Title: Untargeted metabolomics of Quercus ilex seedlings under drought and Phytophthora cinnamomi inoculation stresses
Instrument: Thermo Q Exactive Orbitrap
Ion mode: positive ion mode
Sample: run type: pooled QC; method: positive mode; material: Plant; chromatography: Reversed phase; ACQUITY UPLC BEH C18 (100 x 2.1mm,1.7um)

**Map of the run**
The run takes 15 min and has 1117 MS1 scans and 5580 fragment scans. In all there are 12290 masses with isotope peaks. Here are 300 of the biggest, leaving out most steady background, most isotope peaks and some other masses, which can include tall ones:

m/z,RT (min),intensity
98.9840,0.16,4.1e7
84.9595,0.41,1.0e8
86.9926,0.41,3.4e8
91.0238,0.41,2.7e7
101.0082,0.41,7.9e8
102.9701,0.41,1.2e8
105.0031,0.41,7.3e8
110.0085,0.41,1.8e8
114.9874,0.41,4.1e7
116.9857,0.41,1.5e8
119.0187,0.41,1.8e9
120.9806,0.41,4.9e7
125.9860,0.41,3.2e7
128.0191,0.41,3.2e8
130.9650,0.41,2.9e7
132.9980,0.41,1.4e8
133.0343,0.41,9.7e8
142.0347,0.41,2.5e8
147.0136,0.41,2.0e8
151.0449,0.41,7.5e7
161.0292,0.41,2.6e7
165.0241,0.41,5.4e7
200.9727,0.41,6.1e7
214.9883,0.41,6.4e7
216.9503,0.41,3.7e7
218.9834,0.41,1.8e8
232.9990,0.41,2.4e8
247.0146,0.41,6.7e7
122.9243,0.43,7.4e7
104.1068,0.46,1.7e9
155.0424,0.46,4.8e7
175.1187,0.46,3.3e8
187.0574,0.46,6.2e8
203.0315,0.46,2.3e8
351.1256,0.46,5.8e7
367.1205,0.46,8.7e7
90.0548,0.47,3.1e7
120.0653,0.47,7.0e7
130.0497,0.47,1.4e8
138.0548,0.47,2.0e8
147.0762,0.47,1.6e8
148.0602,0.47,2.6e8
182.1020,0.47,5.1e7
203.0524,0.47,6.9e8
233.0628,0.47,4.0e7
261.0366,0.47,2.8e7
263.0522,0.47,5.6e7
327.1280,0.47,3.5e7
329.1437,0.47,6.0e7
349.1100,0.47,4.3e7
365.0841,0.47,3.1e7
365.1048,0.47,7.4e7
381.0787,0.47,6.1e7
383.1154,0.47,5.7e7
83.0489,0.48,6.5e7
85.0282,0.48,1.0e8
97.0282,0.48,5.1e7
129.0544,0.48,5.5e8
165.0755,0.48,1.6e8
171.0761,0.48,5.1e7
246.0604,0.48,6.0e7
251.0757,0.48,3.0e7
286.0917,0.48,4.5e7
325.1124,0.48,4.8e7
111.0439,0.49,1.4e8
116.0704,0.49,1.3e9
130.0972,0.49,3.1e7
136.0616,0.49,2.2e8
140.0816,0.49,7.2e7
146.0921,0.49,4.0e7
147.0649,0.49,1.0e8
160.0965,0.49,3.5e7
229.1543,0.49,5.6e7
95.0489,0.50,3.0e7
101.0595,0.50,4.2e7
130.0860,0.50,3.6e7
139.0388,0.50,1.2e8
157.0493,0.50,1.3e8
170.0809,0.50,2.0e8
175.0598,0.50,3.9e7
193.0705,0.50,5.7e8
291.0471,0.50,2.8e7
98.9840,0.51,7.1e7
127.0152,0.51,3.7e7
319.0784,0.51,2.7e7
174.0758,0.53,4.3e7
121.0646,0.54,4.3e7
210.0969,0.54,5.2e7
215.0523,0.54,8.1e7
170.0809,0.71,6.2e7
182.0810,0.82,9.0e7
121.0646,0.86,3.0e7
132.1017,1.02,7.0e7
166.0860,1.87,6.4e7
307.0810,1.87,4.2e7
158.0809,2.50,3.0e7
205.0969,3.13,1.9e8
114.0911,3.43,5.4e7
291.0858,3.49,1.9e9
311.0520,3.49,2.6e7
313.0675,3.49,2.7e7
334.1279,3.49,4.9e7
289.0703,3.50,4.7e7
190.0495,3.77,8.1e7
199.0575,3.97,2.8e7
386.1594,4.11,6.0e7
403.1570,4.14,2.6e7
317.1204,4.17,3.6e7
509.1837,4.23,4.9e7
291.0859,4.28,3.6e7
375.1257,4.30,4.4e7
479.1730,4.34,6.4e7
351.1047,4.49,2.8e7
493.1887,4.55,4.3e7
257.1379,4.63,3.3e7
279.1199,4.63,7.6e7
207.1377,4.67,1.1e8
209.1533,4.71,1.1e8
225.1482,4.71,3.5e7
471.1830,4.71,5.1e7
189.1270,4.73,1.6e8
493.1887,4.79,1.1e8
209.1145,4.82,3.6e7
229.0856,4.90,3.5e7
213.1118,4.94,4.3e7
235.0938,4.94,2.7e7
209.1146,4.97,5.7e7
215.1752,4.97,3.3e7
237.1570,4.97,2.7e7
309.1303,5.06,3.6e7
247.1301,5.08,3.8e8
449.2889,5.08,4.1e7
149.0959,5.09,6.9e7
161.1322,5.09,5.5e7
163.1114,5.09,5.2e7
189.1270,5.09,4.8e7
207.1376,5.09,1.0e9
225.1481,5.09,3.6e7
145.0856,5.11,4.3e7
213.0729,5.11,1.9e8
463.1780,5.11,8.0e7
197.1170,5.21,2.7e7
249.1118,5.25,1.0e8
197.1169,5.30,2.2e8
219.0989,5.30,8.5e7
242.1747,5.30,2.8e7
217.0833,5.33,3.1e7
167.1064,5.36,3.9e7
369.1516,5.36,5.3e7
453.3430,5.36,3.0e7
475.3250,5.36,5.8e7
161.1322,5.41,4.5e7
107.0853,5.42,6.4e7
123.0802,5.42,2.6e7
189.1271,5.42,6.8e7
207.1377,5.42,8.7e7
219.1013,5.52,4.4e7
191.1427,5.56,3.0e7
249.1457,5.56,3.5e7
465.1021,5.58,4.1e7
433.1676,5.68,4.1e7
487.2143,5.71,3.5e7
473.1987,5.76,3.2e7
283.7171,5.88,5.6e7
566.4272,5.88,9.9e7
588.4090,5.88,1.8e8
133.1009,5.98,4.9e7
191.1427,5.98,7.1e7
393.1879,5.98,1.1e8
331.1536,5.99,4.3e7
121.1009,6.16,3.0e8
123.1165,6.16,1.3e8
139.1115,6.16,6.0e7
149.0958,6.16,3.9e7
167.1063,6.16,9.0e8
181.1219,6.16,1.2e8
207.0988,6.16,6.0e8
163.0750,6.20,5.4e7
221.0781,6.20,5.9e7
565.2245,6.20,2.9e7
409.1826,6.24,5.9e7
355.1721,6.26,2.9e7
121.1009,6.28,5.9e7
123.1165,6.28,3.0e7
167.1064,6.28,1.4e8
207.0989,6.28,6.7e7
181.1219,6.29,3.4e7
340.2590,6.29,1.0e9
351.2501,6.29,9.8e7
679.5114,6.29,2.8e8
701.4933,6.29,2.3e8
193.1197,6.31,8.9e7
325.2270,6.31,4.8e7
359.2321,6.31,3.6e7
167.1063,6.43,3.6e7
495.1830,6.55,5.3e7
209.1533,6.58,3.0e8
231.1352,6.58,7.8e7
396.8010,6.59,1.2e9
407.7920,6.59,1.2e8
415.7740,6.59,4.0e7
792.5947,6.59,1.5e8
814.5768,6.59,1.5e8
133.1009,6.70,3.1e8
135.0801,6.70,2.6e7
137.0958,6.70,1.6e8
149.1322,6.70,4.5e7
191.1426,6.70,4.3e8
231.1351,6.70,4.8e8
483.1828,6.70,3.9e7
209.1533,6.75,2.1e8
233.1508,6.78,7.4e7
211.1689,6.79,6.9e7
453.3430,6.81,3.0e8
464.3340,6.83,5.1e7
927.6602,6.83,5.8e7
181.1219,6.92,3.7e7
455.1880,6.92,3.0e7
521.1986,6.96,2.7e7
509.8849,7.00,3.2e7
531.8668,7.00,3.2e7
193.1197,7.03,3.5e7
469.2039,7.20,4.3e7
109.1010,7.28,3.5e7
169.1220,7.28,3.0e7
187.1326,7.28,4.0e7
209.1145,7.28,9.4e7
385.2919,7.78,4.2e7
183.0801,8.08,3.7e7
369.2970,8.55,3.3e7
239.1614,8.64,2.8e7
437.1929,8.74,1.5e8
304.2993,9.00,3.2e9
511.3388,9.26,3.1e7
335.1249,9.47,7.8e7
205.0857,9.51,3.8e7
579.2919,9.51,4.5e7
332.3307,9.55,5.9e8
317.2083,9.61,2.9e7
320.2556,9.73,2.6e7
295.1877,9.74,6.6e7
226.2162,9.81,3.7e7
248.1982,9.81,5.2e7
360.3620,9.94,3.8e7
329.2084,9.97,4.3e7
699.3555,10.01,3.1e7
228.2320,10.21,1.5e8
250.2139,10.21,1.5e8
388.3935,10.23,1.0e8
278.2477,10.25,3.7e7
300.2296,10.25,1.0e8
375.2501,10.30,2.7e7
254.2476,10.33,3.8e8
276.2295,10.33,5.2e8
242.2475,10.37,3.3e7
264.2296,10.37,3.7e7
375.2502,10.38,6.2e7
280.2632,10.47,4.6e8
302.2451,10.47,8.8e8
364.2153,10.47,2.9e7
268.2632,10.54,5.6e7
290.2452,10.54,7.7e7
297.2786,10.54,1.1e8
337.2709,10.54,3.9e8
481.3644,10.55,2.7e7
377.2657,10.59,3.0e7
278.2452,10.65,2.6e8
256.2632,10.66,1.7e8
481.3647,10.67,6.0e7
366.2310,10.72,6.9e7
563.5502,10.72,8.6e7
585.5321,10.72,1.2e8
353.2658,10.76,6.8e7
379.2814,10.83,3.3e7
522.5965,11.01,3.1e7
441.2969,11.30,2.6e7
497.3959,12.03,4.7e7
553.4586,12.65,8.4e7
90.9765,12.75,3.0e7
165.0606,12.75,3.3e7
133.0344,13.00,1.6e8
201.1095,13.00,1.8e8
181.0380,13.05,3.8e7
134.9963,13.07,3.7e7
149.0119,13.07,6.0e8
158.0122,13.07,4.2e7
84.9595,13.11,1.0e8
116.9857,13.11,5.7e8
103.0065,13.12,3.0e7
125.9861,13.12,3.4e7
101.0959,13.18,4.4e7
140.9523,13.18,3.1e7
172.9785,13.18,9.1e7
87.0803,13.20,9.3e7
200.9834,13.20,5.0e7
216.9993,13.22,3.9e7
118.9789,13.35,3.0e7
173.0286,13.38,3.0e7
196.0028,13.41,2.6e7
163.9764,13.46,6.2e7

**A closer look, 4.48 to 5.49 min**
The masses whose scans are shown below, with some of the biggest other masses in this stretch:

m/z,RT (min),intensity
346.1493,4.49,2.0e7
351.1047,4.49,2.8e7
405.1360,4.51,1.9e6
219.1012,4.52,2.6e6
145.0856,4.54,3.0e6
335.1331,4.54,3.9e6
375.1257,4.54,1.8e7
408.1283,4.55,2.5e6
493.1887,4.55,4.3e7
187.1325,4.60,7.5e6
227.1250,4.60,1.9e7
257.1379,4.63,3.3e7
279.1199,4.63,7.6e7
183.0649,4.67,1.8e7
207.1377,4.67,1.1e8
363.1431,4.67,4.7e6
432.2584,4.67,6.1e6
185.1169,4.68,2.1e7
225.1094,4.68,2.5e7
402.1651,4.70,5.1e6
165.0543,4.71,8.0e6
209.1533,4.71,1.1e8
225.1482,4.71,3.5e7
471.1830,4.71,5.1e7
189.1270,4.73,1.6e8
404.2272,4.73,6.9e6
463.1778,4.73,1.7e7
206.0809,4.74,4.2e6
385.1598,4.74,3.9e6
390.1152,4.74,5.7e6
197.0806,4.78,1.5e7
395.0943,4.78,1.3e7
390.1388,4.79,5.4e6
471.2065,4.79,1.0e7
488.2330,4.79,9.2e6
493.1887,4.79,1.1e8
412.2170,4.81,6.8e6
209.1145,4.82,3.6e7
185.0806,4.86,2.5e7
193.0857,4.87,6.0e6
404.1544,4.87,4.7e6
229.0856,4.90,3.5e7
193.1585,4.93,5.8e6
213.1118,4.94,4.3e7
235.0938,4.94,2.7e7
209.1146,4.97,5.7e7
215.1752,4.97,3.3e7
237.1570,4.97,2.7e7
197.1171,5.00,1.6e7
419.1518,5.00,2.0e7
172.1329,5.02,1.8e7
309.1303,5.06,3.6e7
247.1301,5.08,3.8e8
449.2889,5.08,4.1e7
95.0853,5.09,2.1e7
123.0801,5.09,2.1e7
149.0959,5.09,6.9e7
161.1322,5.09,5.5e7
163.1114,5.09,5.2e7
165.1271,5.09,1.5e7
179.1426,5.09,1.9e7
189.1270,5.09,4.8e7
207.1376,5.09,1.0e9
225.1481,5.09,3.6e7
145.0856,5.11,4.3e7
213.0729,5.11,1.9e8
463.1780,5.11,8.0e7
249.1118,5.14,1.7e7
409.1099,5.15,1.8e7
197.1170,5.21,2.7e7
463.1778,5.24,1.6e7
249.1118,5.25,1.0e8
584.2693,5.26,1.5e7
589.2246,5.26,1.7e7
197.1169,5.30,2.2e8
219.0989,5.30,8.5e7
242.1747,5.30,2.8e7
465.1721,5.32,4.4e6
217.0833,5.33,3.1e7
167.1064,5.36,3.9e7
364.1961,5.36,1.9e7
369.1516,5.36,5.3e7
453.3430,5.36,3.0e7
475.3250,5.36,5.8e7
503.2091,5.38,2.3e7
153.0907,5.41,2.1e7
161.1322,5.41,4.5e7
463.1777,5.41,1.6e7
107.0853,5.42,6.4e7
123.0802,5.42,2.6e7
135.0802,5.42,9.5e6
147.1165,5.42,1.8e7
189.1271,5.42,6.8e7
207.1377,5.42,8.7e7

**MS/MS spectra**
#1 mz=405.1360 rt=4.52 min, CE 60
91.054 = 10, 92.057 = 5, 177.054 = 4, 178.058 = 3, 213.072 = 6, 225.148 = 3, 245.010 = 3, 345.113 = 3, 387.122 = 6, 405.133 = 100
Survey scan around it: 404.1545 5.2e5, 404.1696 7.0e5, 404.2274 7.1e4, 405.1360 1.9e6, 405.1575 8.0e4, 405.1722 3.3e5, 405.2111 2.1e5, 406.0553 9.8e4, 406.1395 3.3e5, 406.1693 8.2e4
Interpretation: By mass alone: 91.054 C7H7+. Commonly read as 91.054 (benzyl or tropylium), though other structures fit. No formula scored well. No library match.

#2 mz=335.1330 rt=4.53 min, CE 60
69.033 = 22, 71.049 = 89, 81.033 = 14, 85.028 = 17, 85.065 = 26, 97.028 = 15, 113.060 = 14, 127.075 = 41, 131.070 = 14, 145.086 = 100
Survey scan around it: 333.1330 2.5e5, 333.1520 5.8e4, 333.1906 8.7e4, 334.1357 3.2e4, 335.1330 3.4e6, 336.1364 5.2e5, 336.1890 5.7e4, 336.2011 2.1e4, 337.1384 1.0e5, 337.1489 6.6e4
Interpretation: The ion is C14H23O9+.
Annotated peaks:
- 145.086 C7H13O3+ loss of C7H10O6
- 131.070 C6H11O3+
- 127.075 C7H11O2+
- 113.060 C6H9O2+
- 97.028 C5H5O2+
- 85.065 C5H9O+
- 85.028 C4H5O2+
- 81.033 C5H5O+
- 71.049 C4H7O+
- 69.033 C4H5O+

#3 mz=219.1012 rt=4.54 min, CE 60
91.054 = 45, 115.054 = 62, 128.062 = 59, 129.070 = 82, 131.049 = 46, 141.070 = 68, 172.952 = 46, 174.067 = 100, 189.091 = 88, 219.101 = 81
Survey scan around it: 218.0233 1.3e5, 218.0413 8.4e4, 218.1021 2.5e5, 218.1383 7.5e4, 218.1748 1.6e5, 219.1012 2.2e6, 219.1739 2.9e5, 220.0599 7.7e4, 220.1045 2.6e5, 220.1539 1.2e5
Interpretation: The ion is C13H15O3+.
Annotated peaks:
- 219.101 precursor
- 189.091 C12H13O2+ loss of CH2O
- 174.067 C11H10O2+•
- 141.070 C11H9+ loss of C2H6O3
- 131.049 C9H7O+ loss of C4H8O2
- 129.070 C10H9+ loss of C3H6O3
- 128.062 C10H8+•
- 115.054 C9H7+ loss of C4H8O3
- 91.054 C7H7+ loss of C6H8O3

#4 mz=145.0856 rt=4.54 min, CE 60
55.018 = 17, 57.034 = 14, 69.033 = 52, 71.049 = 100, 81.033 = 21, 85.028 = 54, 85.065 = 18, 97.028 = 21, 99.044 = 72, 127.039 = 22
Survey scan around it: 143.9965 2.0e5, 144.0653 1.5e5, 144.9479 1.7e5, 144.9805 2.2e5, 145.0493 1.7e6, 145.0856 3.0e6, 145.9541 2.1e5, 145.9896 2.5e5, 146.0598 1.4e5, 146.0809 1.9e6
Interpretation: The ion is C7H13O3+.
Annotated peaks:
- 99.044 C5H7O2+ loss of C2H6O
- 97.028 C5H5O2+
- 85.065 C5H9O+ loss of C2H4O2
- 85.028 C4H5O2+ loss of C3H8O
- 81.033 C5H5O+
- 71.049 C4H7O+ loss of C3H6O2
- 69.033 C4H5O+ loss of C3H8O2
- 57.034 C3H5O+ loss of C4H8O2
- 55.018 C3H3O+ loss of C4H10O2

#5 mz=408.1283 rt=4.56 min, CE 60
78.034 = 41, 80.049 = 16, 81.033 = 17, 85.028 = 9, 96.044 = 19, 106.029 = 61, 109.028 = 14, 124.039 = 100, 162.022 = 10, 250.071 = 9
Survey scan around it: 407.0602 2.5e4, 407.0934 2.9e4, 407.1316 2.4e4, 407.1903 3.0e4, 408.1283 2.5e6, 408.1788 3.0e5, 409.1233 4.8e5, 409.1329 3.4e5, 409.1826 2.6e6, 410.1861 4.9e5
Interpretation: Likely formula C19H21NO9 ([M+H]+, ion C19H22NO9+).
Chance of each structure for C19H21NO9 [M+H]+:
- 0.10 COc1cc(O)ccc1OC1OC(COC(=O)c2cccnc2)C(O)C(O)C1O (in silico)
- 0.04 COc1cc(OC2OC(COC(=O)c3cccnc3)C(O)C(O)C2O)ccc1O (in silico)
- 0.86 something else
Annotated peaks:
- 250.071 C12H12NO5+ loss of C7H10O4
- 124.039 C6H6NO2+
- 109.028 C6H5O2+
- 106.029 C6H4NO+
- 96.044 C5H6NO+
- 85.028 C4H5O2+
- 81.033 C5H5O+
- 80.049 C5H6N+
- 78.034 C5H4N+

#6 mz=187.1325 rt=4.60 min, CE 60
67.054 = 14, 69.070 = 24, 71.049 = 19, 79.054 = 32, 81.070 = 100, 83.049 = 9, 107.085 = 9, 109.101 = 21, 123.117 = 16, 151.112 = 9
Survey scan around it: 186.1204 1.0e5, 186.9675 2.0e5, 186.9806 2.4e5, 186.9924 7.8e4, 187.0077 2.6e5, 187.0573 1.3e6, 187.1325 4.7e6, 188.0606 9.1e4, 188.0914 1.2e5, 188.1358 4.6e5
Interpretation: The ion is C10H19O3+.
Annotated peaks:
- 151.112 C10H15O+ loss of 2 H2O
- 123.117 C9H15+ loss of CH2O2 + H2O
- 109.101 C8H13+ loss of C2H6O3
- 107.085 C8H11+
- 83.049 C5H7O+ loss of C5H12O2
- 81.070 C6H9+ loss of C4H10O3
- 79.054 C6H7+
- 71.049 C4H7O+ loss of C6H12O2
- 69.070 C5H9+ loss of C5H10O3
- 67.054 C5H7+ loss of C5H12O3

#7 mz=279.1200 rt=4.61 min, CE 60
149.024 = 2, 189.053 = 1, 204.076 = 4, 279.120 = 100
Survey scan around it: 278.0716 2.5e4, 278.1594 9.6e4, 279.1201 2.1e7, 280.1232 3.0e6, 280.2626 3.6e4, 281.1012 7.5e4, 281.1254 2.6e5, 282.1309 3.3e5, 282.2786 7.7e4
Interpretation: Likely formula C13H20O5 ([M+Na]+, ion C13H20NaO5+). Another ion of the same compound would help confirm this.
Annotated peaks:
- 279.120 precursor
- 204.076 C10H13NaO3+•
- 189.053 C9H10NaO3+ loss of C4H10O2
- 149.024 C8H5O3+

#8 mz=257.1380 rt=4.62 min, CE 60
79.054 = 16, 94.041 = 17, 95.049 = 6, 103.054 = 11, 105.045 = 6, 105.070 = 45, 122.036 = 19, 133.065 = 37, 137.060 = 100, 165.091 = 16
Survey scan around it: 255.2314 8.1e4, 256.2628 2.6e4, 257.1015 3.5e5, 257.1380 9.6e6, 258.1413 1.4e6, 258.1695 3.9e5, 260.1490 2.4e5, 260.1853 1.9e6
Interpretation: Comes out with scan 7, and together they fit one molecule, C13H20O5, as [M+Na]+ there and [M+H]+ here. That would make the ion C13H21O5+.
Chance of each structure for C13H20O5 [M+H]+:
- 0.50 2-[4-(3-Hydroxypropyl)-2-methoxyphenoxy]-1,3-propanediol, COc1cc(CCCO)ccc1OC(CO)CO
- 0.50 something else
Annotated peaks:
- 165.091 C10H13O2+ loss of C3H8O3
- 137.060 C8H9O2+ loss of C5H12O3
- 133.065 C9H9O+
- 122.036 C7H6O2+•
- 105.070 C8H9+ loss of C5H12O5
- 103.054 C8H7+
- 95.049 C6H7O+ loss of C7H14O4
- 94.041 C6H6O+•
- 79.054 C6H7+ loss of C7H14O5

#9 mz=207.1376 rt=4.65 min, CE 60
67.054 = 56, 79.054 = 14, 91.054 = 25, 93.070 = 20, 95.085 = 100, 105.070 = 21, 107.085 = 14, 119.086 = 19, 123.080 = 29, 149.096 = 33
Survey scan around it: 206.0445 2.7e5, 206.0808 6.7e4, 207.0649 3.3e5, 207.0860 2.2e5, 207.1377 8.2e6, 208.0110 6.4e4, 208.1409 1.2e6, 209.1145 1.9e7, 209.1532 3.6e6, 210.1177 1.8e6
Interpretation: The ion is C13H19O2+.
Annotated peaks:
- 149.096 C10H13O+ loss of C3H6O
- 123.080 C8H11O+ loss of C5H8O
- 119.086 C9H11+ loss of C4H8O2
- 107.085 C8H11+ loss of C5H8O2
- 105.070 C8H9+ loss of C5H10O2
- 95.085 C7H11+ loss of C6H8O2
- 93.070 C7H9+ loss of C6H10O2
- 91.054 C7H7+ loss of C6H12O2
- 79.054 C6H7+ loss of C7H12O2
- 67.054 C5H7+ loss of C8H12O2

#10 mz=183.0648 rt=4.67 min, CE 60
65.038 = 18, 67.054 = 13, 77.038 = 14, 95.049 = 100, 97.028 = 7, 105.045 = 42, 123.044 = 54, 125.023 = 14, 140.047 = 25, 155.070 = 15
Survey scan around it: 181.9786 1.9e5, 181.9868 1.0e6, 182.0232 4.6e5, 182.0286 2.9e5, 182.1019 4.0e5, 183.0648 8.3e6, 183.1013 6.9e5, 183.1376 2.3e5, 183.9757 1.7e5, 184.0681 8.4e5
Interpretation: [M+H]+, C9H10O4, c1(O)c(OC)cc(C=O)cc1OC, Syringaldehyde [level 2].
Annotated peaks:
- 155.070 C8H11O3+ loss of CO
- 140.047 C7H8O3+•
- 125.023 C6H5O3+ loss of C3H6O
- 123.044 C7H7O2+ loss of C2H4O2
- 95.049 C6H7O+ loss of C3H4O3
- 77.038 C6H5+ phenyl
- 67.054 C5H7+ loss of C4H4O4
- 65.038 C5H5+ loss of C4H6O4

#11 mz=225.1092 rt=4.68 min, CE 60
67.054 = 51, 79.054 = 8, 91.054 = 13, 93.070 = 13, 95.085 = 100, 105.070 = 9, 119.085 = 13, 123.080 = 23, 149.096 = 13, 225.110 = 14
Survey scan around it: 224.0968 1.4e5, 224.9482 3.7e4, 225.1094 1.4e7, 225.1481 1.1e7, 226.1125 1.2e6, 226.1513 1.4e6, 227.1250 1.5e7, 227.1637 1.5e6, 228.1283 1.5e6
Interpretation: Likely formula C10H18O4 ([M+Na]+, ion C10H18NaO4+).
Annotated peaks:
- 225.110 precursor
- 149.096 C10H13O+
- 123.080 C8H11O+
- 119.085 C9H11+
- 105.070 C8H9+
- 95.085 C7H11+ loss of C3H7NaO4
- 93.070 C7H9+
- 91.054 C7H7+
- 79.054 C6H7+
- 67.054 C5H7+ loss of C5H11NaO4

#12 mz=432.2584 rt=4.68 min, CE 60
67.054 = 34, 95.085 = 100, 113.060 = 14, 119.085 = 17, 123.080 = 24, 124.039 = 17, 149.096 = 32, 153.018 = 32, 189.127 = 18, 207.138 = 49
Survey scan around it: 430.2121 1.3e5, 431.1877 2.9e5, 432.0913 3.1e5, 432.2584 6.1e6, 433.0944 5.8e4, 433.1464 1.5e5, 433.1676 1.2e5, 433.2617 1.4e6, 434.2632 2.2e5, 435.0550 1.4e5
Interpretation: Likely formula C21H34O8 ([M+NH4]+, ion C21H38NO8+).
Annotated peaks:
- 207.138 C13H19O2+
- 189.127 C13H17O+
- 153.018 C7H5O4+
- 149.096 C10H13O+
- 123.080 C8H11O+
- 119.085 C9H11+
- 113.060 C6H9O2+
- 95.085 C7H11+
- 67.054 C5H7+

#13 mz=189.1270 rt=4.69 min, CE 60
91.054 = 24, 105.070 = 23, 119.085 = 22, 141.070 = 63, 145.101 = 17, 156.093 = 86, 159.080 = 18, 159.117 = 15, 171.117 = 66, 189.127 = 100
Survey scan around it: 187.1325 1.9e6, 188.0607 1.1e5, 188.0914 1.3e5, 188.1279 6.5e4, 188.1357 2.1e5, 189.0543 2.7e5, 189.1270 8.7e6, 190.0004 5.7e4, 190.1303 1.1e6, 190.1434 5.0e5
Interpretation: The ion is C13H17O+.
Annotated peaks:
- 189.127 precursor
- 171.117 C13H15+ loss of H2O
- 159.117 C12H15+ loss of CH2O
- 159.080 C11H11O+ loss of C2H6
- 156.093 C12H12+•
- 145.101 C11H13+ loss of C2H4O
- 141.070 C11H9+
- 119.085 C9H11+ loss of C4H6O
- 105.070 C8H9+ loss of C5H8O
- 91.054 C7H7+ loss of C6H10O

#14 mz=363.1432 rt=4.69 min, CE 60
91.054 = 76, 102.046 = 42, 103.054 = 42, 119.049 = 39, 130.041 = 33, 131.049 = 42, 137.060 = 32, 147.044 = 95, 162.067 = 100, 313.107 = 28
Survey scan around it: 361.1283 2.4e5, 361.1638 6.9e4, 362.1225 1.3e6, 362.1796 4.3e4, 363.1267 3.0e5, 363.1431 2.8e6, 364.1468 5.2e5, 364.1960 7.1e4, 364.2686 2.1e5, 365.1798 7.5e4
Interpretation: Likely formula C19H22O7 ([M+H]+, ion C19H23O7+).
Annotated peaks:
- 313.107 C18H17O5+
- 162.067 C10H10O2+•
- 147.044 C9H7O2+
- 137.060 C8H9O2+
- 131.049 C9H7O+
- 130.041 C9H6O+•
- 119.049 C8H7O+
- 103.054 C8H7+
- 102.046 C8H6+•
- 91.054 C7H7+

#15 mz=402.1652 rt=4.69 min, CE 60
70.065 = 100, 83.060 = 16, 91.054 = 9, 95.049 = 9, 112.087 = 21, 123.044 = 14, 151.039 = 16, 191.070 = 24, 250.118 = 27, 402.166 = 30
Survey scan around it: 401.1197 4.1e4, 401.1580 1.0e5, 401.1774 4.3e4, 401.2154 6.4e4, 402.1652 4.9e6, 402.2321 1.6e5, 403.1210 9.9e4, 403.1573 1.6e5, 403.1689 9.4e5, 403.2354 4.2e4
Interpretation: Level 4: C20H23N3O6 | [M+H]+.
Annotated peaks:
- 402.166 precursor
- 250.118 C12H16N3O3+ loss of C8H8O3
- 191.070 C11H11O3+
- 151.039 C8H7O3+
- 123.044 C7H7O2+
- 112.087 C5H10N3+
- 95.049 C6H7O+
- 91.054 C7H7+
- 83.060 C4H7N2+
- 70.065 C4H8N+

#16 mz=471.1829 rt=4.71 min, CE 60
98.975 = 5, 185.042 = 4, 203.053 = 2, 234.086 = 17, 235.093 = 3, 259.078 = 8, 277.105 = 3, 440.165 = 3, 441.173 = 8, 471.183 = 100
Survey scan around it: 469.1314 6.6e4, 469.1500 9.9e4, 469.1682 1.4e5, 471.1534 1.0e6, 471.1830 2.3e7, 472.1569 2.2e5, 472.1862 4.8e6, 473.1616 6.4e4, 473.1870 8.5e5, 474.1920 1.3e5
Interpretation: Likely formula C20H32O11 ([M+Na]+, ion C20H32NaO11+). Class: Benzene and substituted derivatives.
Chance of each structure for C20H32O11 [M+Na]+:
- 0.19 COc1cc(CCCO)cc(OC)c1OC(CO)COC1OC(CO)C(O)C(O)C1O (in silico)
- 0.13 COc1cc(OC(CO)COC2OC(CO)C(O)C(O)C2O)c(OC)cc1CCCO
- 0.68 something else
Annotated peaks:
- 471.183 precursor
- 441.173 C19H30NaO10+ loss of CH2O
- 440.165 C19H29NaO10+•
- 277.105 C13H18NaO5+ loss of C7H14O6
- 259.078 C9H16NaO7+
- 235.093 C11H16NaO4+
- 234.086 C11H15NaO4+•
- 203.053 C6H12NaO6+
- 185.042 C6H10NaO5+

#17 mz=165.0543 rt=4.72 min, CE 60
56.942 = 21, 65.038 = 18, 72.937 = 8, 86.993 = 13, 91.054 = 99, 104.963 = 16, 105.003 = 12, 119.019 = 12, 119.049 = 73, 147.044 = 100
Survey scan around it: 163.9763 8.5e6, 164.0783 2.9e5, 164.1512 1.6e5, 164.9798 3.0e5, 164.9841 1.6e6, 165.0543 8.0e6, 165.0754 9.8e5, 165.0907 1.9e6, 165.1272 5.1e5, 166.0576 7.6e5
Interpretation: The ion is C9H9O3+.
Annotated peaks:
- 147.044 C9H7O2+ loss of H2O
- 119.049 C8H7O+ loss of CH2O2
- 91.054 C7H7+ loss of C2H2O3
- 65.038 C5H5+ loss of C4H4O3

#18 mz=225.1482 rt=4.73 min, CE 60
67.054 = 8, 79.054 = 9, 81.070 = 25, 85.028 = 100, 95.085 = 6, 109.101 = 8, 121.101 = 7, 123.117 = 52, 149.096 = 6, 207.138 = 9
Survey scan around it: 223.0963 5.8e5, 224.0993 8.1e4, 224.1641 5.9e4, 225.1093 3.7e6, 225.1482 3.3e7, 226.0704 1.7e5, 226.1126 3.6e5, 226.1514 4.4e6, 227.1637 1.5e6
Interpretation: The ion is C13H21O3+.
Annotated peaks:
- 207.138 C13H19O2+ loss of H2O
- 149.096 C10H13O+ loss of C3H8O2
- 123.117 C9H15+ loss of C4H6O3
- 121.101 C9H13+ loss of C4H8O3
- 109.101 C8H13+ loss of C5H8O3
- 95.085 C7H11+ loss of C6H10O3
- 85.028 C4H5O2+ loss of C9H16O
- 81.070 C6H9+ loss of C7H12O3
- 79.054 C6H7+ loss of C7H14O3
- 67.054 C5H7+ loss of C8H14O3

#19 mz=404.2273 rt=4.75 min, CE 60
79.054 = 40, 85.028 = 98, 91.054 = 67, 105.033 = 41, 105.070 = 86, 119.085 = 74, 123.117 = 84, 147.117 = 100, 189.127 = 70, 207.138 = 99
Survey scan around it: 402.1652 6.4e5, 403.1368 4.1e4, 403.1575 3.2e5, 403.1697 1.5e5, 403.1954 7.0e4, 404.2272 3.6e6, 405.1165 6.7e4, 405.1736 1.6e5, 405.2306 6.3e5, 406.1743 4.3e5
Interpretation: Likely formula C19H30O8 ([M+NH4]+, ion C19H34NO8+).
Annotated peaks:
- 207.138 C13H19O2+ loss of C6H15NO6
- 189.127 C13H17O+
- 147.117 C11H15+
- 123.117 C9H15+
- 119.085 C9H11+
- 105.070 C8H9+
- 105.033 C7H5O+
- 91.054 C7H7+
- 85.028 C4H5O2+
- 79.054 C6H7+

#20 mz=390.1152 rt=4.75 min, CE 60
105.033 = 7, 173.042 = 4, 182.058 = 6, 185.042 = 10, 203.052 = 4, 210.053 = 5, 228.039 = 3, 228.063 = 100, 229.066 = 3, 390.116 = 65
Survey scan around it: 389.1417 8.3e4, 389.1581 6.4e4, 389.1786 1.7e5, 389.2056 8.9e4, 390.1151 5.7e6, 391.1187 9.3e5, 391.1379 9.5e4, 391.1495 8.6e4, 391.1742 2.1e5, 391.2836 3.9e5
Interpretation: Likely formula C17H21NO8 ([M+Na]+, ion C17H21NNaO8+).
Chance of each structure for C17H21NO8 [M+Na]+:
- 0.17 O=C(O)C(Cc1c[nH]c2ccccc12)OC1OC(CO)C(O)C(O)C1O (in silico)
- 0.83 something else
Annotated peaks:
- 390.116 precursor
- 228.063 C11H11NNaO3+ loss of C6H10O5
- 210.053 C11H9NNaO2+ loss of C6H12O6
- 203.052 C6H12NaO6+ loss of C11H9NO2
- 185.042 C6H10NaO5+
- 182.058 C10H9NNaO+
- 105.033 C7H5O+

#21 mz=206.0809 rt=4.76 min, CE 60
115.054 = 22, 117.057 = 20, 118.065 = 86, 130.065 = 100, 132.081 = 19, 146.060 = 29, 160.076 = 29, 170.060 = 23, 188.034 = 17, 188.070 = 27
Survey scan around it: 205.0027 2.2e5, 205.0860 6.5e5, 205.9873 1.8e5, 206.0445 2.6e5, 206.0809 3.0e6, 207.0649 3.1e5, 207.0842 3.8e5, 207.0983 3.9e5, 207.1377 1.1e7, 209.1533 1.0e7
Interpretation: Putatively Indolelactic acid (C11H11NO3, [M+H]+): c12ccccc1c(CC(O)C(=O)O)c[nH]2.
Annotated peaks:
- 188.070 C11H10NO2+ loss of H2O
- 170.060 C11H8NO+ loss of 2 H2O
- 160.076 C10H10NO+ loss of CH2O2
- 146.060 C9H8NO+ loss of C2H4O2
- 132.081 C9H10N+ loss of C2H2O3
- 130.065 C9H8N+ indolylmethyl (quinolinium)
- 118.065 C8H8N+ loss of C3H4O3
- 117.057 C8H7N+•
- 115.054 C9H7+ loss of C2H5NO3

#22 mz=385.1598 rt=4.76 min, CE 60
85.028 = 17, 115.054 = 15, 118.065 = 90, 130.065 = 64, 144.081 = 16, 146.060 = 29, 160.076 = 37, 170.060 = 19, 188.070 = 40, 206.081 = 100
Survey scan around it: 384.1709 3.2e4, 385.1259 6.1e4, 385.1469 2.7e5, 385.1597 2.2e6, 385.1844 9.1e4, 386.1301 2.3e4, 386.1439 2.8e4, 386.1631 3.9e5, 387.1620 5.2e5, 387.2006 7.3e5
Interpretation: Elutes with scan 20, and the two masses fit one molecule, C17H21NO8, as [M+Na]+ there and [M+NH4]+ here. So this ion is probably C17H25N2O8+.
Chance of each structure for C17H21NO8 [M+NH4]+:
- 0.12 O=C(O)C(Cc1c[nH]c2ccccc12)OC1OC(CO)C(O)C(O)C1O (in silico)
- 0.88 something else
Annotated peaks:
- 206.081 C11H12NO3+ loss of C6H13NO5
- 188.070 C11H10NO2+ loss of C6H15NO6
- 170.060 C11H8NO+
- 160.076 C10H10NO+
- 146.060 C9H8NO+
- 144.081 C10H10N+
- 130.065 C9H8N+
- 118.065 C8H8N+
- 115.054 C9H7+
- 85.028 C4H5O2+

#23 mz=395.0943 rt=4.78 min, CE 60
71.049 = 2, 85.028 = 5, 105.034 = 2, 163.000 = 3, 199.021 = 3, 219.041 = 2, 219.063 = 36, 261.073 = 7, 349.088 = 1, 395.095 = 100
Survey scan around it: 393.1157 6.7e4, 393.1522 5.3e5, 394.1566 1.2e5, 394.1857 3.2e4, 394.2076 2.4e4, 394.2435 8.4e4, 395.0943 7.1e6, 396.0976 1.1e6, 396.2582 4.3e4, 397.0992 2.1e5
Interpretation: Likely formula C16H20O10 ([M+Na]+, ion C16H20NaO10+). Class: Organooxygen compounds.
Chance of each structure for C16H20O10 [M+Na]+:
- 0.33 O=C(OCC(O)COC1OC(C(=O)O)C(O)C(O)C1O)c1ccccc1
- 0.67 something else
Annotated peaks:
- 395.095 precursor
- 261.073 C12H14NaO5+ loss of C4H6O5
- 219.063 C10H12NaO4+ loss of C6H8O6
- 199.021 C6H8NaO6+ loss of C10H12O4
- 163.000 C6H4NaO4+
- 105.034 C7H5O+
- 85.028 C4H5O2+
- 71.049 C4H7O+

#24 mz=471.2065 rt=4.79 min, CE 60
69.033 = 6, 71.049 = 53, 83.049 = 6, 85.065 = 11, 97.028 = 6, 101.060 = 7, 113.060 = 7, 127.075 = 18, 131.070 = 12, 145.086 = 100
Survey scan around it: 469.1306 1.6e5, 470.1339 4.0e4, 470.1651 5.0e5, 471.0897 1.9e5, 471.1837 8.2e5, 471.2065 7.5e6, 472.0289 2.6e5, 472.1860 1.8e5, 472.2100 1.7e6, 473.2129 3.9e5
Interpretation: Likely formula C19H34O13 ([M+H]+, ion C19H35O13+).
Annotated peaks:
- 145.086 C7H13O3+
- 131.070 C6H11O3+
- 127.075 C7H11O2+
- 113.060 C6H9O2+
- 101.060 C5H9O2+
- 97.028 C5H5O2+
- 85.065 C5H9O+
- 83.049 C5H7O+
- 71.049 C4H7O+
- 69.033 C4H5O+

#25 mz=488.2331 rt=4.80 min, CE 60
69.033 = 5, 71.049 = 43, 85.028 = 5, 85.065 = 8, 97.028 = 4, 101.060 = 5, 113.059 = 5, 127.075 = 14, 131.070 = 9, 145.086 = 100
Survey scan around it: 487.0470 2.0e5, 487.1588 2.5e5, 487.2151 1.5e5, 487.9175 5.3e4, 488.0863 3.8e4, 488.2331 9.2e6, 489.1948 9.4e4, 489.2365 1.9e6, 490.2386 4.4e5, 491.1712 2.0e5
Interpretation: Elutes with scan 24, and together they fit one molecule, C19H34O13, as [M+H]+ there and [M+NH4]+ here. The ion is then C19H38NO13+.
Annotated peaks:
- 145.086 C7H13O3+
- 131.070 C6H11O3+
- 127.075 C7H11O2+
- 113.059 C6H9O2+
- 101.060 C5H9O2+
- 97.028 C5H5O2+
- 85.065 C5H9O+
- 85.028 C4H5O2+
- 71.049 C4H7O+
- 69.033 C4H5O+

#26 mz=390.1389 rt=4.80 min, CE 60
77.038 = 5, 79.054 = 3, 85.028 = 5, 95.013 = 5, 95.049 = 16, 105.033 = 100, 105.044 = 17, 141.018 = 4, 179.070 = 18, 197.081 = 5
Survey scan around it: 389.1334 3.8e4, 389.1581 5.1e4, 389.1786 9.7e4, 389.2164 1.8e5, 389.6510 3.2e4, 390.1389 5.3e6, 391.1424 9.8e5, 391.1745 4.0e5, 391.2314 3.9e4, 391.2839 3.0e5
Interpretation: Elutes with scan 23, and the two masses fit one molecule, C16H20O10, as [M+Na]+ there and [M+NH4]+ here. So this ion is probably C16H24NO10+.
Annotated peaks:
- 197.081 C10H13O4+ loss of C6H11NO6
- 179.070 C10H11O3+
- 141.018 C6H5O4+
- 105.033 C7H5O+
- 95.049 C6H7O+
- 95.013 C5H3O2+
- 85.028 C4H5O2+
- 77.038 C6H5+

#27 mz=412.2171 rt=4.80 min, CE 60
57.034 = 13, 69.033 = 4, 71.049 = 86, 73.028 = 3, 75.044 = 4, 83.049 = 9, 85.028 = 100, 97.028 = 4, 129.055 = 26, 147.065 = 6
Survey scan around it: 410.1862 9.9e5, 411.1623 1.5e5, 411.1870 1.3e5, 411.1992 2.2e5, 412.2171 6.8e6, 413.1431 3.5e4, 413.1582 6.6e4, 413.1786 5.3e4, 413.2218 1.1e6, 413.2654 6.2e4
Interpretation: Likely formula C17H30O10 ([M+NH4]+, ion C17H34NO10+).
Chance of each structure for C17H30O10 [M+NH4]+:
- 0.11 C=C(C)CCOC1OC(COC2OC(C)C(O)C(O)C2O)C(O)C(O)C1O (in silico)
- 0.06 C=CC(C)(C)OC1OC(COC2OC(C)C(O)C(O)C2O)C(O)C(O)C1O
- 0.04 C=C(C)CCOC1OC(CO)C(O)C(O)C1OC1OC(C)C(O)C(O)C1O (in silico)
- 0.79 something else
Annotated peaks:
- 147.065 C6H11O4+
- 129.055 C6H9O3+
- 85.028 C4H5O2+
- 83.049 C5H7O+
- 75.044 C3H7O2+
- 71.049 C4H7O+
- 69.033 C4H5O+
- 57.034 C3H5O+

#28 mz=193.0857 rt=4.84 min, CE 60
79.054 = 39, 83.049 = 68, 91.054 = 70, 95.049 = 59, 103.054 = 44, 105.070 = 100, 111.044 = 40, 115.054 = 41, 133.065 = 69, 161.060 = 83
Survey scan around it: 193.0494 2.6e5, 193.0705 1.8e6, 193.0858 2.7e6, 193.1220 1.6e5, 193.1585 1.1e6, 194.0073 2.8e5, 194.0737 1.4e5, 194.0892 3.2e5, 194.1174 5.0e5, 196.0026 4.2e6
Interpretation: Likely Sinapyl alcohol, COc1cc(C=CCO)cc(OC)c1O or a close isomer (C11H14O4, [M+H-H2O]+). The spectrum may be mixed.
Chance of each structure for C11H14O4 [M+H-H2O]+:
- 0.48 Sinapyl alcohol, COc1cc(C=CCO)cc(OC)c1O
- 0.52 something else
Annotated peaks:
- 161.060 C10H9O2+ loss of CH4O
- 133.065 C9H9O+ loss of C2H4O2
- 115.054 C9H7+ loss of C2H6O3
- 111.044 C6H7O2+ loss of C5H6O
- 105.070 C8H9+ loss of C3H4O3
- 103.054 C8H7+ loss of C3H6O3
- 95.049 C6H7O+ loss of C5H6O2
- 91.054 C7H7+ loss of C4H6O3
- 83.049 C5H7O+ loss of C6H6O2
- 79.054 C6H7+ loss of C5H6O3

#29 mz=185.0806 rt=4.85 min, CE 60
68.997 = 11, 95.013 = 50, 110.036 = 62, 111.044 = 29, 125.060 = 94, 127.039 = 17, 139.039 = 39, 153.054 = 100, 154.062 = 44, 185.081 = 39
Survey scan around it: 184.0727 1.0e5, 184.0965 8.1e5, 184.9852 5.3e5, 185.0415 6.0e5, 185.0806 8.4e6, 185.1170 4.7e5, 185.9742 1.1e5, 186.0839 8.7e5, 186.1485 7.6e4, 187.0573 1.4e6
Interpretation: Likely formula C9H12O4 ([M+H]+, ion C9H13O4+). Class: Phenols.
Chance of each structure for C9H12O4 [M+H]+:
- 0.20 3,4,5-Trimethoxyphenol, COc1cc(O)cc(OC)c1OC
- 0.06 2,4,5-trimethoxyphenol, COc1cc(OC)c(OC)cc1O
- 0.06 2,3,5-trimethoxyphenol, COc1cc(O)c(OC)c(OC)c1
- 0.68 something else
Annotated peaks:
- 185.081 precursor
- 154.062 C8H10O3+•
- 153.054 C8H9O3+ loss of CH4O
- 139.039 C7H7O3+ loss of C2H6O
- 127.039 C6H7O3+ loss of C3H6O
- 125.060 C7H9O2+ loss of C2H4O2
- 111.044 C6H7O2+ loss of C3H6O2
- 110.036 C6H6O2+•
- 95.013 C5H3O2+ loss of C4H10O2
- 68.997 C3HO2+ loss of C6H12O2

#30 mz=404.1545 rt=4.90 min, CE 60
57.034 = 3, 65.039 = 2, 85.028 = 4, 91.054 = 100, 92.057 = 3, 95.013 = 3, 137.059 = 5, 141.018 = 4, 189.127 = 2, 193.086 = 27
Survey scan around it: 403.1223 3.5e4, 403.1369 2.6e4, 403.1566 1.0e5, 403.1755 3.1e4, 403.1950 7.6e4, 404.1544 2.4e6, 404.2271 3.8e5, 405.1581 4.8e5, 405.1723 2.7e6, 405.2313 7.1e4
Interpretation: Likely formula C17H22O10 ([M+NH4]+, ion C17H26NO10+). Class: Organooxygen compounds.
Annotated peaks:
- 193.086 C11H13O3+
- 137.059 C8H9O2+
- 91.054 C7H7+
- 85.028 C4H5O2+

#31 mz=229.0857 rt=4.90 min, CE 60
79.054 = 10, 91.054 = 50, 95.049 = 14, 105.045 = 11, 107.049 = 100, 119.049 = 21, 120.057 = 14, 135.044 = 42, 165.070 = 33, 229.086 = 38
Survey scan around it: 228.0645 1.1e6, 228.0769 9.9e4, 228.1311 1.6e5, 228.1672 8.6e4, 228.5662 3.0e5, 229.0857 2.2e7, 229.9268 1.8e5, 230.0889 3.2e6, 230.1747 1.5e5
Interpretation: Likely formula C14H12O3 ([M+H]+, ion C14H13O3+). Class: Stilbenes.
Chance of each structure for C14H12O3 [M+H]+:
- 0.29 Resveratrol, Oc1ccc(C=Cc2cc(O)cc(O)c2)cc1
- 0.08 3-[(E)-2-(3-hydroxyphenyl)ethenyl]benzene-1,2-diol, Oc1cccc(C=Cc2cccc(O)c2O)c1
- 0.07 4-[(E)-2-(4-hydroxyphenyl)ethenyl]benzene-1,2-diol, Oc1ccc(C=Cc2ccc(O)c(O)c2)cc1
- 0.56 something else
Annotated peaks:
- 229.086 precursor
- 165.070 C13H9+ loss of CH2O2 + H2O
- 135.044 C8H7O2+ loss of C6H6O
- 120.057 C8H8O+•
- 119.049 C8H7O+ loss of C6H6O2
- 107.049 C7H7O+ loss of C7H6O2
- 95.049 C6H7O+ loss of C8H6O2
- 91.054 C7H7+ loss of C7H6O3
- 79.054 C6H7+ loss of C8H6O3

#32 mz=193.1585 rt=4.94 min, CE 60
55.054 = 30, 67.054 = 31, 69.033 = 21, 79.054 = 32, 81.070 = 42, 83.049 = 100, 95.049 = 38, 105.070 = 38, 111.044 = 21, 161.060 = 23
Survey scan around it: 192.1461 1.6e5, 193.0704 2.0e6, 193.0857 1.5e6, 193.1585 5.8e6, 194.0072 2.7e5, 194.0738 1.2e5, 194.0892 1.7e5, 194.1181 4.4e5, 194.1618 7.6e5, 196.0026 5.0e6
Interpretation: Likely formula C13H20O ([M+H]+, ion C13H21O+).
Chance of each structure for C13H20O [M+H]+:
- 0.08 Ionone, CC(=O)C=CC1C(C)=CCCC1(C)C
- 0.08 pseudoionone, CC(=O)C=CC=C(C)CCC=C(C)C
- 0.84 something else
Annotated peaks:
- 105.070 C8H9+ loss of C5H12O
- 95.049 C6H7O+ loss of C7H14
- 83.049 C5H7O+ loss of C8H14
- 81.070 C6H9+ loss of C7H12O
- 79.054 C6H7+ loss of C7H14O
- 69.033 C4H5O+ loss of C9H16
- 67.054 C5H7+ loss of C8H14O
- 55.054 C4H7+ loss of C9H14O

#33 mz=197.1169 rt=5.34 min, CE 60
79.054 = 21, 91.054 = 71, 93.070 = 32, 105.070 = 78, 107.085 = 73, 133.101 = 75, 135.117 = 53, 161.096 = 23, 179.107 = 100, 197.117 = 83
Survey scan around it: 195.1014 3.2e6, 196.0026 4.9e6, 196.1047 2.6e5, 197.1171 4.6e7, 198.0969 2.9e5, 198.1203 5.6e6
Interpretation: [M+H]+, C11H16O3, CC1(C)CC(O)CC2(C)OC(=O)C=C12, Loliolide [level 2]. Class: Organoheterocyclic compounds > Benzofurans.
Annotated peaks:
- 197.117 precursor
- 179.107 C11H15O2+ loss of H2O
- 161.096 C11H13O+ loss of 2 H2O
- 135.117 C10H15+ loss of CH2O3
- 133.101 C10H13+ loss of CH2O2 + H2O
- 107.085 C8H11+ loss of C3H6O3
- 105.070 C8H9+ loss of C3H8O3
- 93.070 C7H9+ loss of C4H8O3
- 91.054 C7H7+ loss of C4H10O3
- 79.054 C6H7+ loss of C5H10O3

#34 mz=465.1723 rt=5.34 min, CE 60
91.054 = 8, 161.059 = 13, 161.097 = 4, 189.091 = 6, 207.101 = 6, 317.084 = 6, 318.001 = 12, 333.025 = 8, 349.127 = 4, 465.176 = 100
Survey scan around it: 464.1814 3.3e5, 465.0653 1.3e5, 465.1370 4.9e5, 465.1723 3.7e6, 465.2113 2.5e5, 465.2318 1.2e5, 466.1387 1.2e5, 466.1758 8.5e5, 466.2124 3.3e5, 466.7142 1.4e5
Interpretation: By mass alone: 91.054 C7H7+. Commonly read as 91.054 (benzyl or tropylium), though other structures fit. No formula scored well. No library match.

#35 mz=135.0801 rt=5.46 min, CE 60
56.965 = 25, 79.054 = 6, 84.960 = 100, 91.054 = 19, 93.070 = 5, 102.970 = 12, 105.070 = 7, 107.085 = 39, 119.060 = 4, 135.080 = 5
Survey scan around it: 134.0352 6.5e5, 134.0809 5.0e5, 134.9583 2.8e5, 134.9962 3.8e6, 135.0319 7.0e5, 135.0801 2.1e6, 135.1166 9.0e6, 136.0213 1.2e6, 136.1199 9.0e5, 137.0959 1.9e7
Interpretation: The ion is C9H11O+. A better scan would help confirm this. Some main peaks are unassigned, so the spectrum may be mixed. The spectrum may be mixed.

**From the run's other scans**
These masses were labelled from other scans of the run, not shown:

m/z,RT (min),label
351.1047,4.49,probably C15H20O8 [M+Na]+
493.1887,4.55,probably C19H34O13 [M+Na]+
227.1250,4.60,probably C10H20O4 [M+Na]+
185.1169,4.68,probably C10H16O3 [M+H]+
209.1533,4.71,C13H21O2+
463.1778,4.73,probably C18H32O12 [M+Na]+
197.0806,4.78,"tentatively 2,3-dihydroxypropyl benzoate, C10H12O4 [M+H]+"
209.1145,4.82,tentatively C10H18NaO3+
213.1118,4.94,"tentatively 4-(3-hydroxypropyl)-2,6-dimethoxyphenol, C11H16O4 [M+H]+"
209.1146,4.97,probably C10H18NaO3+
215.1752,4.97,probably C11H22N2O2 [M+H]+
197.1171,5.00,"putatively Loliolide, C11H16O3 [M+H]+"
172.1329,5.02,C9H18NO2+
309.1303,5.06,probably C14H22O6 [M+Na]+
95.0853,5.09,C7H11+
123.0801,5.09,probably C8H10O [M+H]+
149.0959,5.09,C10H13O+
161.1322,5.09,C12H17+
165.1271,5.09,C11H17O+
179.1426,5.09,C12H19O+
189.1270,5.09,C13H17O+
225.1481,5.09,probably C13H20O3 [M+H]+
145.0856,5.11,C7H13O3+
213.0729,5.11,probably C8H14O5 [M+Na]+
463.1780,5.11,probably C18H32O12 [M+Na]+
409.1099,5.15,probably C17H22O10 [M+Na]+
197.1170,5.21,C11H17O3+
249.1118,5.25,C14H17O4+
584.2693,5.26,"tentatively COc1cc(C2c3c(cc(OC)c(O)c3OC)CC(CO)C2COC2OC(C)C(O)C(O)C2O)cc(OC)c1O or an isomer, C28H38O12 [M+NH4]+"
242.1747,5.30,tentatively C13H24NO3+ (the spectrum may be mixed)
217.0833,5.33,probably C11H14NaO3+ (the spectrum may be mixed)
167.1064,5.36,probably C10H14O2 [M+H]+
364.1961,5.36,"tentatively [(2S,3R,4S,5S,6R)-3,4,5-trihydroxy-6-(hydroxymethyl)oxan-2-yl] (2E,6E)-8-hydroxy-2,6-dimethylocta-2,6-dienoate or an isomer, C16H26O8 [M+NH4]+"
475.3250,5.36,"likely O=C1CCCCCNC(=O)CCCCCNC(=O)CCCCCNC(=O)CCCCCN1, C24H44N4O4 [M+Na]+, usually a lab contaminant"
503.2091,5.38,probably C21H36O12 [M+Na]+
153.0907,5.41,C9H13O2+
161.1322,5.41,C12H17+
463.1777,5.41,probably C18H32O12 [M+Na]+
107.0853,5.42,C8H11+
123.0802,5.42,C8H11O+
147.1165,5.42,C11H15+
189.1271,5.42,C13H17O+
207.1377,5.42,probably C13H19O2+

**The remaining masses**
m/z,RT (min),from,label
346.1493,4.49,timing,probably [M+NH4]+ of the molecule that gives 351.1047 (C15H20O8)
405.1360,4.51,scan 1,unlabelled
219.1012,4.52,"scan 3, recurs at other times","C13H15O3+ (perhaps background, or a peak's tail)"
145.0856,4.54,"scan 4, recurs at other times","C7H13O3+ (perhaps background, or a peak's tail)"
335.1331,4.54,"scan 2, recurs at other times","C14H23O9+ (perhaps background, or a peak's tail)"
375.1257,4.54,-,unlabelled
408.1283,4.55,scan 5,probably C19H21NO9 [M+H]+
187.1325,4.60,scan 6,C10H19O3+
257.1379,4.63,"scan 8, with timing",probably [M+H]+ of the molecule that gives 279.1199 (C13H20O5)
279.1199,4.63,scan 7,probably C13H20O5 [M+Na]+
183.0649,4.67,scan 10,"putatively Syringaldehyde, C9H10O4 [M+H]+"
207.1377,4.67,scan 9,C13H19O2+
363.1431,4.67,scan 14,probably C19H22O7 [M+H]+
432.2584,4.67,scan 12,probably C21H34O8 [M+NH4]+
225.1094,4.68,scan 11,probably C10H18O4 [M+Na]+
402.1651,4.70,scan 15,probably C20H23N3O6 [M+H]+
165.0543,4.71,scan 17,C9H9O3+
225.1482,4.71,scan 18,C13H21O3+
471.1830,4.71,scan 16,probably C20H32O11 [M+Na]+
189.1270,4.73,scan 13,C13H17O+
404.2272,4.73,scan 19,probably C19H30O8 [M+NH4]+
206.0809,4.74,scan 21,"putatively Indolelactic acid, C11H11NO3 [M+H]+"
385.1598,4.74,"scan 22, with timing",probably [M+NH4]+ of the molecule that gives 390.1152 (C17H21NO8)
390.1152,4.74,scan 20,probably C17H21NO8 [M+Na]+
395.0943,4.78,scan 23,probably C16H20O10 [M+Na]+
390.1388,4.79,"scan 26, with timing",probably [M+NH4]+ of the molecule that gives 395.0943 (C16H20O10)
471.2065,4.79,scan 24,probably C19H34O13 [M+H]+
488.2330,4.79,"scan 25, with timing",probably [M+NH4]+ of the molecule that gives 471.2065 (C19H34O13)
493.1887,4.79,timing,probably [M+Na]+ of the molecule that gives 471.2065 (C19H34O13)
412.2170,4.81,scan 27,probably C17H30O10 [M+NH4]+
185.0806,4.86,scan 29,probably C9H12O4 [M+H]+
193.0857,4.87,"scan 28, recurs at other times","likely Sinapyl alcohol or an isomer, C11H14O4 [M+H-H2O]+ (the spectrum may be mixed) (perhaps background, or a peak's tail)"
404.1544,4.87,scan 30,probably C17H22O10 [M+NH4]+
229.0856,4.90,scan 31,probably C14H12O3 [M+H]+
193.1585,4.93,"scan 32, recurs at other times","probably C13H20O [M+H]+ (perhaps background, or a peak's tail)"
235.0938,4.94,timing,"probably [M+Na]+ of the molecule that gives 213.1118 (tentatively 4-(3-hydroxypropyl)-2,6-dimethoxyphenol)"
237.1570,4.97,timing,probably [M+Na]+ of the molecule that gives 215.1752 (C11H22N2O2)
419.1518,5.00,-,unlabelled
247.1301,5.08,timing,probably [M+Na]+ of the molecule that gives 225.1481 (C13H20O3)
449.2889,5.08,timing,probably [2M+H]+ of the molecule that gives 225.1481 (C13H20O3)
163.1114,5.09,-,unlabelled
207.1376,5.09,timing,probably [M+H-H2O]+ of the molecule that gives 225.1481 (C13H20O3)
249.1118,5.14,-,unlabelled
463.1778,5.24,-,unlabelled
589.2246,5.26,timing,probably [M+Na]+ of the molecule that gives 584.2693 (C28H38O12)
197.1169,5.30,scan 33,"putatively Loliolide, C11H16O3 [M+H]+"
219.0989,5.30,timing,probably [M+Na]+ of the molecule that gives 197.1169 (putatively Loliolide)
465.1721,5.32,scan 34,unlabelled
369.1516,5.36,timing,probably [M+Na]+ of the molecule that gives 364.1961 (C16H26O8)
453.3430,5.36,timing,"probably [M+H]+ of the molecule that gives 475.3250 (likely O=C1CCCCCNC(=O)CCCCCNC(=O)CCCCCNC(=O)CCCCCN1), usually a lab contaminant"
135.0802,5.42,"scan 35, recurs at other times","probably C9H11O+ (the spectrum may be mixed) (perhaps background, or a peak's tail)"

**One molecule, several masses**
- At 4.49 min, 2 masses probably come from one molecule, C15H20O8: 351.1047 [M+Na]+ and 346.1493 [M+NH4]+.
- At 4.63 min, 2 masses probably come from one molecule, C13H20O5: 279.1199 [M+Na]+ and 257.1379 [M+H]+.
- At 4.74 min, 2 masses probably come from one molecule, C17H21NO8: 390.1152 [M+Na]+ and 385.1598 [M+NH4]+.
- At 4.78 min, 2 masses probably come from one molecule, C16H20O10: 395.0943 [M+Na]+ and 390.1388 [M+NH4]+.
- At 4.79 min, 3 masses probably come from one molecule, C19H34O13: 471.2065 [M+H]+, 493.1887 [M+Na]+ and 488.2330 [M+NH4]+.
- At 4.94 min, 2 masses probably come from one molecule, tentatively 4-(3-hydroxypropyl)-2,6-dimethoxyphenol (C11H16O4): 213.1118 [M+H]+ and 235.0938 [M+Na]+.
- At 4.97 min, 2 masses probably come from one molecule, C11H22N2O2: 215.1752 [M+H]+ and 237.1570 [M+Na]+.
- At 5.09 min, 4 masses probably come from one molecule, C13H20O3: 225.1481 [M+H]+, 247.1301 [M+Na]+, 207.1376 [M+H-H2O]+ and 449.2889 [2M+H]+.
- At 5.26 min, 2 masses probably come from one molecule, tentatively COc1cc(C2c3c(cc(OC)c(O)c3OC)CC(CO)C2COC2OC(C)C(O)C(O)C2O)cc(OC)c1O or an isomer (C28H38O12): 584.2693 [M+NH4]+ and 589.2246 [M+Na]+.
- At 5.30 min, 2 masses probably come from one molecule, putatively Loliolide (C11H16O3): 197.1169 [M+H]+ and 219.0989 [M+Na]+.
- At 5.36 min, 2 masses probably come from one molecule, likely O=C1CCCCCNC(=O)CCCCCNC(=O)CCCCCNC(=O)CCCCCN1 (C24H44N4O4), usually a lab contaminant: 475.3250 [M+Na]+ and 453.3430 [M+H]+.
- At 5.36 min, 2 masses probably come from one molecule, tentatively [(2S,3R,4S,5S,6R)-3,4,5-trihydroxy-6-(hydroxymethyl)oxan-2-yl] (2E,6E)-8-hydroxy-2,6-dimethylocta-2,6-dienoate or an isomer (C16H26O8): 364.1961 [M+NH4]+ and 369.1516 [M+Na]+.